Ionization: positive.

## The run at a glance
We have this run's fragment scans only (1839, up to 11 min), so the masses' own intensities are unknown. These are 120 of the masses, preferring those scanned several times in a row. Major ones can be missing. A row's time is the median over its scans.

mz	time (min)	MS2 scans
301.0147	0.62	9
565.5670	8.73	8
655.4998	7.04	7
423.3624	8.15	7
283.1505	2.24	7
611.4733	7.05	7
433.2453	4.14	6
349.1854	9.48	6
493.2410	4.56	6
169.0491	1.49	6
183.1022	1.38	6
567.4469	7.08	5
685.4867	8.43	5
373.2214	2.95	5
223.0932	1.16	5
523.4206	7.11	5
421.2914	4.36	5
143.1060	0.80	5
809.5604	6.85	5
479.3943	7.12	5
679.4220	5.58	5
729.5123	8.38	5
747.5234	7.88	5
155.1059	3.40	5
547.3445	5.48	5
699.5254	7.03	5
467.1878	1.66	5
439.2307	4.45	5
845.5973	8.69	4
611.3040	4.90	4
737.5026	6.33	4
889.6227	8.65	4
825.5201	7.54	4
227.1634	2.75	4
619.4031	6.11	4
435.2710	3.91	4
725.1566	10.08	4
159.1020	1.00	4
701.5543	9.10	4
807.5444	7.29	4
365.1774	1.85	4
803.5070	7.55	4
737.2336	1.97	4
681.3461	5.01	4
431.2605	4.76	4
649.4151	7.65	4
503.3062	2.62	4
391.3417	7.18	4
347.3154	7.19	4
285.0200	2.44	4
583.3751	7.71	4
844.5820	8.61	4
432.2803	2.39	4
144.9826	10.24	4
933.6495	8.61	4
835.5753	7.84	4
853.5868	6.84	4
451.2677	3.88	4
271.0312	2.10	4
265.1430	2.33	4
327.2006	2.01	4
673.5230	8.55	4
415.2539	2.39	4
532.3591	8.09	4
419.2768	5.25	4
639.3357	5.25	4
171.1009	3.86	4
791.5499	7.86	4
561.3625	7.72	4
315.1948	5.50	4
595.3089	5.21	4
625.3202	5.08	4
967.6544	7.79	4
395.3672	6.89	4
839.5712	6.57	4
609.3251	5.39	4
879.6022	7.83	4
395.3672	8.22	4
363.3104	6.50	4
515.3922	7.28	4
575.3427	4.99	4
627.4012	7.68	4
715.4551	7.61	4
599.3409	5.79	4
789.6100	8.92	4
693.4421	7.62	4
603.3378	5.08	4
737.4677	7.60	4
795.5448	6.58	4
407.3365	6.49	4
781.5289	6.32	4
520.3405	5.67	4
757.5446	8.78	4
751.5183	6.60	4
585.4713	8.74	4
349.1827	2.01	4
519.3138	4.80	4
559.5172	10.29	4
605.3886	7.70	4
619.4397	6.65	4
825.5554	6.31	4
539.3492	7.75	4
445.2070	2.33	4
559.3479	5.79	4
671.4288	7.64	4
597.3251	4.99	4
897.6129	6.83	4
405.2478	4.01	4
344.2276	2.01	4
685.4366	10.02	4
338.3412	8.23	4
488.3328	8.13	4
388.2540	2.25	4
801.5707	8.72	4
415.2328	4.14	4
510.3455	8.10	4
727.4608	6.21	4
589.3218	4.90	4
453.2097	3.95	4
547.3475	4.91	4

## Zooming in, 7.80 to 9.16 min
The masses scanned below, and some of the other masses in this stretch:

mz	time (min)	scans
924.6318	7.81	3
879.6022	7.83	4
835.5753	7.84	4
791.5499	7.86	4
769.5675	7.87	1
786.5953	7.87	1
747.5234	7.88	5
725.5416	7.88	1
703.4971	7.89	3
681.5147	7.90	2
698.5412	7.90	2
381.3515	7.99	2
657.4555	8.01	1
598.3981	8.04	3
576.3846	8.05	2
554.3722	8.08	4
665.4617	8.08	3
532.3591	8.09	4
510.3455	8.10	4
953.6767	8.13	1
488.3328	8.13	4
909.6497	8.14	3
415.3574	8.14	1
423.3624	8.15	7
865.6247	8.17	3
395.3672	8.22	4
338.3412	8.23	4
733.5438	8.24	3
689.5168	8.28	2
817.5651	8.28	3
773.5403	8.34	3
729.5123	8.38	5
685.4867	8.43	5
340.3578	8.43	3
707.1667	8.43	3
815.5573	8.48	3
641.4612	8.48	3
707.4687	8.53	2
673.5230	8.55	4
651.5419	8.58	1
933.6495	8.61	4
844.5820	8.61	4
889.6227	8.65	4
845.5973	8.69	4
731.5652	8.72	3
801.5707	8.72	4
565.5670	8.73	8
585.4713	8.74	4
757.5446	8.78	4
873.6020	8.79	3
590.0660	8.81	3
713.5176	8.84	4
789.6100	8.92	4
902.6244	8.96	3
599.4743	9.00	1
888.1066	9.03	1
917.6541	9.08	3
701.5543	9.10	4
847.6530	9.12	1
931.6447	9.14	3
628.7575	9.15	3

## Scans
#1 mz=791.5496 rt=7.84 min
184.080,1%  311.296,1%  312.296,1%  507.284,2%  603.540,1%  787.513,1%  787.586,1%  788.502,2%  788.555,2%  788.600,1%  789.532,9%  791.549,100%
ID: The ion is C40H80NaO13+. This ion alone may not settle the call.

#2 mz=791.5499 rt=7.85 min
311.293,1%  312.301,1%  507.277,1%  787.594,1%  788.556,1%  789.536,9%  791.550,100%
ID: The ion is C40H80NaO13+. This ion alone may not settle the call.

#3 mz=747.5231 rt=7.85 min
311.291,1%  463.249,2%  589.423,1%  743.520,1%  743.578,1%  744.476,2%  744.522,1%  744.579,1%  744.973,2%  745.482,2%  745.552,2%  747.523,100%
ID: Ion formula probably C38H76NaO12+. A better scan would help confirm this.

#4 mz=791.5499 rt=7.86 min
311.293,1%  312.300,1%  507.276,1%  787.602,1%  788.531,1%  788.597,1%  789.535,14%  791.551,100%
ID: The ion is C40H80NaO13+. This ion alone may not settle the call.

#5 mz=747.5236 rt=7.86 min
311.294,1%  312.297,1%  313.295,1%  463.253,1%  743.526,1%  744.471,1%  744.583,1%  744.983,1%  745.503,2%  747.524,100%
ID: Ion formula probably C38H76NaO12+. A better scan would help confirm this.

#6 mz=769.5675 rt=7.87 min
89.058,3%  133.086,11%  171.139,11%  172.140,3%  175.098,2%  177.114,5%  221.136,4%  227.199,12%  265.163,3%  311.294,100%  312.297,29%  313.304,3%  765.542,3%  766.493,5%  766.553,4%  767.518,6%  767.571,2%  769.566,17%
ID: Likely formula C40H80O13 ([M+H]+, ion C40H81O13+). A better scan would help confirm this. Confidence 0.81.
Ranked candidates for C40H80O13 [M+H]+: CCCCCCCCCCCCCCCCCC(=O)OCCOCCOCCOCCOCCOCCOCCOCCOCCOCCOCCO, p=0.38; something else, p=0.62
Peak formulas, by exact mass: 769.566 C40H81O13+ (precursor); 311.294 C20H39O2+; 227.199 C14H27O2+; 133.086 C6H13O3+

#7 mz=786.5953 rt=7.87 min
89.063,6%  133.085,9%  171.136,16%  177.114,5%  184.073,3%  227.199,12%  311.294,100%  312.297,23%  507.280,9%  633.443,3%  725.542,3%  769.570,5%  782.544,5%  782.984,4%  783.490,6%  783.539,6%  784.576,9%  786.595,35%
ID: Elutes with scan 6, and the two masses fit one molecule, C40H80O13, as [M+H]+ there and [M+NH4]+ here. The ion is then C40H84NO13+.
Peak formulas, by exact mass: 786.595 C40H84NO13+ (precursor); 311.294 C20H39O2+; 227.199 C14H27O2+; 133.085 C6H13O3+

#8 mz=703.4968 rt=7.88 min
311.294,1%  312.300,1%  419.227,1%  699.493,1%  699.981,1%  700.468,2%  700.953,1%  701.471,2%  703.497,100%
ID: Ion formula probably C36H72NaO11+. A better scan would help confirm this.

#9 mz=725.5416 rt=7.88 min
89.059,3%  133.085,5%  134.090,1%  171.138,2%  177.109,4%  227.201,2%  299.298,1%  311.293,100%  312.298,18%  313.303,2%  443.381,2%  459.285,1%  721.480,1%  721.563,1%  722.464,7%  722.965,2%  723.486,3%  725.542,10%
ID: Ion formula probably C38H77O12+. This ion alone may not settle the call. Confidence 0.76.
Peak formulas, by exact mass: 725.542 C38H77O12+ (precursor); 311.293 C20H39O2+; 133.085 C6H13O3+

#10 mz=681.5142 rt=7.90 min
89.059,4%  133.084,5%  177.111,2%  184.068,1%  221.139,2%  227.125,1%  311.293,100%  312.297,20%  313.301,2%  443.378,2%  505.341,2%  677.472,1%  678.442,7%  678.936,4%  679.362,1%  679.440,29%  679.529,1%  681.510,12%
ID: Likely formula C36H72O11 ([M+H]+, ion C36H73O11+). A better scan would help confirm this. Confidence 0.77.
Ranked candidates for C36H72O11 [M+H]+: CCCCCCCCCCCCCCCCCC(=O)OCCOCCOCCOCCOCCOCCOCCOCCOCCO, p=0.28; something else, p=0.72
Peak formulas, by exact mass: 681.510 C36H73O11+ (precursor); 311.293 C20H39O2+

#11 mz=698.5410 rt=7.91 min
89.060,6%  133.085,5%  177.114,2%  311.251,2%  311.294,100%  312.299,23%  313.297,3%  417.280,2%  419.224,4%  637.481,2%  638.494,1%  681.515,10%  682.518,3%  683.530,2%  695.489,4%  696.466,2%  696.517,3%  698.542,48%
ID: Comes out with scan 10, and the two masses fit one molecule, C36H72O11, as [M+H]+ there and [M+NH4]+ here. [M+NH4]+ of C36H72O11; a weak lead is CCCCCCCCCCCCCCCCCC(=O)OCCOCCOCCOCCOCCOCCOCCOCCOCCO or something close to it. Confidence 0.69.
Peak formulas, by exact mass: 698.542 C36H76NO11+ (precursor); 681.515 C36H73O11+ (loss of NH3); 311.294 C20H39O2+; 133.085 C6H13O3+; 89.060 C4H9O2+

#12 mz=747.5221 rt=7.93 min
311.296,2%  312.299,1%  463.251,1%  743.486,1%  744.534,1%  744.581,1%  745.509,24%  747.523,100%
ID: Ion formula probably C38H76NaO12+. A better scan would help confirm this.

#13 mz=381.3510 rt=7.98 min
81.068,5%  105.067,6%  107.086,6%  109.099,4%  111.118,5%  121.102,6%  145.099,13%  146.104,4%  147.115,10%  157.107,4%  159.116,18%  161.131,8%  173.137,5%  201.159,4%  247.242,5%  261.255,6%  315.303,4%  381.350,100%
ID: Ion formula probably C28H45+.

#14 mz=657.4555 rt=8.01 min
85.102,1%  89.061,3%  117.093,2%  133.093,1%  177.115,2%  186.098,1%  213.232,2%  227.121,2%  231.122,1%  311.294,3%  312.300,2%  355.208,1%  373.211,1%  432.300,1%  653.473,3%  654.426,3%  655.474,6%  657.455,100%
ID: Ion formula probably C36H65O10+. A better scan would help confirm this.

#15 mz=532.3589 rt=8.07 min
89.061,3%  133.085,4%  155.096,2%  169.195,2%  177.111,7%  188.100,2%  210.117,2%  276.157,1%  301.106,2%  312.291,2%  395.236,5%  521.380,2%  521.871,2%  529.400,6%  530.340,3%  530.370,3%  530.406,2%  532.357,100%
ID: Fragments with one fitting formula: 169.195 C12H25+.

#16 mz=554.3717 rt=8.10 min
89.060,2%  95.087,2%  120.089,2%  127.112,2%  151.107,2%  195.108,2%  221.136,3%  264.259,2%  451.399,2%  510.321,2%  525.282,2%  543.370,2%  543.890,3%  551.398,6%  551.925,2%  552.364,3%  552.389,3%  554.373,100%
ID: Fragments with one fitting formula: 151.107 C5H15N2O3+, 127.112 C8H15O+, 89.060 C4H9O2+.

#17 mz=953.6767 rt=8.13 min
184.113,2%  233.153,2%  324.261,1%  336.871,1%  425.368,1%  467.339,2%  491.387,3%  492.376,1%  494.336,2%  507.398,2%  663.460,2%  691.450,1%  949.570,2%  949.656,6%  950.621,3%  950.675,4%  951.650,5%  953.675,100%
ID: Ion formula probably C48H98NaO16+. This ion alone may not settle the call.

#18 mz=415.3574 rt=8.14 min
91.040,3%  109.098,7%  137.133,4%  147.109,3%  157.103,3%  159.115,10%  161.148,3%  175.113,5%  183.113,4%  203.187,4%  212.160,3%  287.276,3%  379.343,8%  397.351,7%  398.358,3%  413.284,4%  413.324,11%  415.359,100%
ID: Fragments with one fitting formula: 137.133 C10H17+.

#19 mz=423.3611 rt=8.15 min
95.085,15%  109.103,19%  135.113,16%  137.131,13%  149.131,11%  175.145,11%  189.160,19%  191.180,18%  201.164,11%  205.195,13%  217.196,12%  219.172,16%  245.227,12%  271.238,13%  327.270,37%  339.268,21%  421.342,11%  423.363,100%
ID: The ion is C30H47O+. A better scan would help confirm this.

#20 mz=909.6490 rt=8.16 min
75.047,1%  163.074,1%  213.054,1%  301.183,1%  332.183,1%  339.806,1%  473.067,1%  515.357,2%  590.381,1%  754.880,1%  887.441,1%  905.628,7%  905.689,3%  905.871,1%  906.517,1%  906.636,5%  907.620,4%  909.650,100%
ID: Ion formula probably C46H94NaO15+. This ion alone may not settle the call.

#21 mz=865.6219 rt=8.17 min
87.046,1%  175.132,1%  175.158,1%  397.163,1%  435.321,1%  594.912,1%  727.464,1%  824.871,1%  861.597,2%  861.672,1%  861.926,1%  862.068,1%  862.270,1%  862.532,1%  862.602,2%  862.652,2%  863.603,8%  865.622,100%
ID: Ion formula probably C44H90NaO14+. This ion alone may not settle the call.

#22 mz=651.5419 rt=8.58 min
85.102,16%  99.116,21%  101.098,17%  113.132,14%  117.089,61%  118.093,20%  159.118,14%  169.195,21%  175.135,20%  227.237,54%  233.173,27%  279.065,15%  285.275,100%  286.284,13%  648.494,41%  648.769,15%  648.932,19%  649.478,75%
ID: Ion formula probably C36H75O9+. Some main peaks are unassigned, so the spectrum may be mixed.

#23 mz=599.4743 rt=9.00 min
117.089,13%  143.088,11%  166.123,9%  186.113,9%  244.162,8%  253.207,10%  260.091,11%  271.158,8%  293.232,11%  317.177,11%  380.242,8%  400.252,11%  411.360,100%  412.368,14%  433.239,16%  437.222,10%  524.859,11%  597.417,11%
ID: No annotation.

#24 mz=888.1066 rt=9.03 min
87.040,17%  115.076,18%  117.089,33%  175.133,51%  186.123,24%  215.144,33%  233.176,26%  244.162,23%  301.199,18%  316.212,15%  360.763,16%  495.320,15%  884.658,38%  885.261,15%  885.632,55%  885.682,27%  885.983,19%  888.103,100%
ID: Unknown.

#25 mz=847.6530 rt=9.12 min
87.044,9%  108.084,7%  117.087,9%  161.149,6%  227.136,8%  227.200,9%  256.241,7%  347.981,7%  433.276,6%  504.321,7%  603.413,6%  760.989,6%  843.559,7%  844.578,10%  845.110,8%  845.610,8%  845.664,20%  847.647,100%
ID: Fragments with one fitting formula: 87.044 C4H7O2+.

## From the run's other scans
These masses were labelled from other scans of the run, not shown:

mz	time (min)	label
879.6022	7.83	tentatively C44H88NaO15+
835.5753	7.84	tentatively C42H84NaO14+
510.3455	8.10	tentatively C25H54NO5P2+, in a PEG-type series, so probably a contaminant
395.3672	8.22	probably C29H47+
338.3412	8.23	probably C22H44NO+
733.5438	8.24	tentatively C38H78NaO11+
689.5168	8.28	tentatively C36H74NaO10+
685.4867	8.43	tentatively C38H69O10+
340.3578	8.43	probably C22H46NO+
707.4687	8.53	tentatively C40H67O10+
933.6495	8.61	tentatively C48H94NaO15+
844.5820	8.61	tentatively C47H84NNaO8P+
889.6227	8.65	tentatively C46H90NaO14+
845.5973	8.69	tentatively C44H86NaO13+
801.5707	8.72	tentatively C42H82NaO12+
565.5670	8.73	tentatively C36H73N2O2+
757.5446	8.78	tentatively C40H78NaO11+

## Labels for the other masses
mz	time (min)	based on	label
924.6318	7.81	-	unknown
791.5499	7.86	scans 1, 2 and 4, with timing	probably [M+Na]+ of the molecule that gives 769.5675 (C40H80O13)
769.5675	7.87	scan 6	probably C40H80O13 [M+H]+
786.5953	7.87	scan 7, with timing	probably [M+NH4]+ of the molecule that gives 769.5675 (C40H80O13)
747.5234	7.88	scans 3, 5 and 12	tentatively C38H76NaO12+
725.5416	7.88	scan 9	tentatively C38H77O12+
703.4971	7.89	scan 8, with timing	probably [M+Na]+ of the molecule that gives 698.5412 (C36H72O11), usually a lab contaminant
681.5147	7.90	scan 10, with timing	probably [M+H]+ of the molecule that gives 698.5412 (C36H72O11), usually a lab contaminant
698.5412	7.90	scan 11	tentatively CCCCCCCCCCCCCCCCCC(=O)OCCOCCOCCOCCOCCOCCOCCOCCOCCO or an isomer, C36H72O11 [M+NH4]+, usually a lab contaminant
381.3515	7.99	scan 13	tentatively C28H45+
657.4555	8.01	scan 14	tentatively C36H65O10+
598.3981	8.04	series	probably a PEG-type polymer or detergent, in a series 44.026 Da apart in neutral mass
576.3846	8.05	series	probably a PEG-type polymer or detergent, in a series 44.026 Da apart in neutral mass
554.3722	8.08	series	probably a PEG-type polymer or detergent, in a series 44.026 Da apart in neutral mass
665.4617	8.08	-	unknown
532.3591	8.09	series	probably a PEG-type polymer or detergent, in a series 44.026 Da apart in neutral mass
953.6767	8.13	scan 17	tentatively C48H98NaO16+
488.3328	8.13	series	probably a PEG-type polymer or detergent, in a series 44.026 Da apart in neutral mass
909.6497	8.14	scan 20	tentatively C46H94NaO15+
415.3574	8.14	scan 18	unknown
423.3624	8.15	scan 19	probably C30H47O+
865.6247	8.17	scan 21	tentatively C44H90NaO14+
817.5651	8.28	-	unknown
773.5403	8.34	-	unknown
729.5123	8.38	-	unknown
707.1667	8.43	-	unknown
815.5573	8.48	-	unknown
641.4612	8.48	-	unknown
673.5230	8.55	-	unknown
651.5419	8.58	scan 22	tentatively C36H75O9+ (the spectrum may be mixed)
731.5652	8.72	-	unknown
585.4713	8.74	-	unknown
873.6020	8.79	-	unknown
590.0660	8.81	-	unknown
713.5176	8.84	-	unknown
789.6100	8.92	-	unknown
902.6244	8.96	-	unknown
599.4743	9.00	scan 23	unknown
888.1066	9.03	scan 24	unknown
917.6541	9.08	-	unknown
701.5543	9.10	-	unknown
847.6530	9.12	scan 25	unknown
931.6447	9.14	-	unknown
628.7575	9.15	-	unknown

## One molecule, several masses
- At 7.87 min, 3 masses probably come from one molecule, C40H80O13: 769.5675 [M+H]+, 791.5499 [M+Na]+ and 786.5953 [M+NH4]+.
- At 7.90 min, 3 masses probably come from one molecule, tentatively CCCCCCCCCCCCCCCCCC(=O)OCCOCCOCCOCCOCCOCCOCCOCCOCCO or an isomer (C36H72O11), usually a lab contaminant: 698.5412 [M+NH4]+, 681.5147 [M+H]+ and 703.4971 [M+Na]+.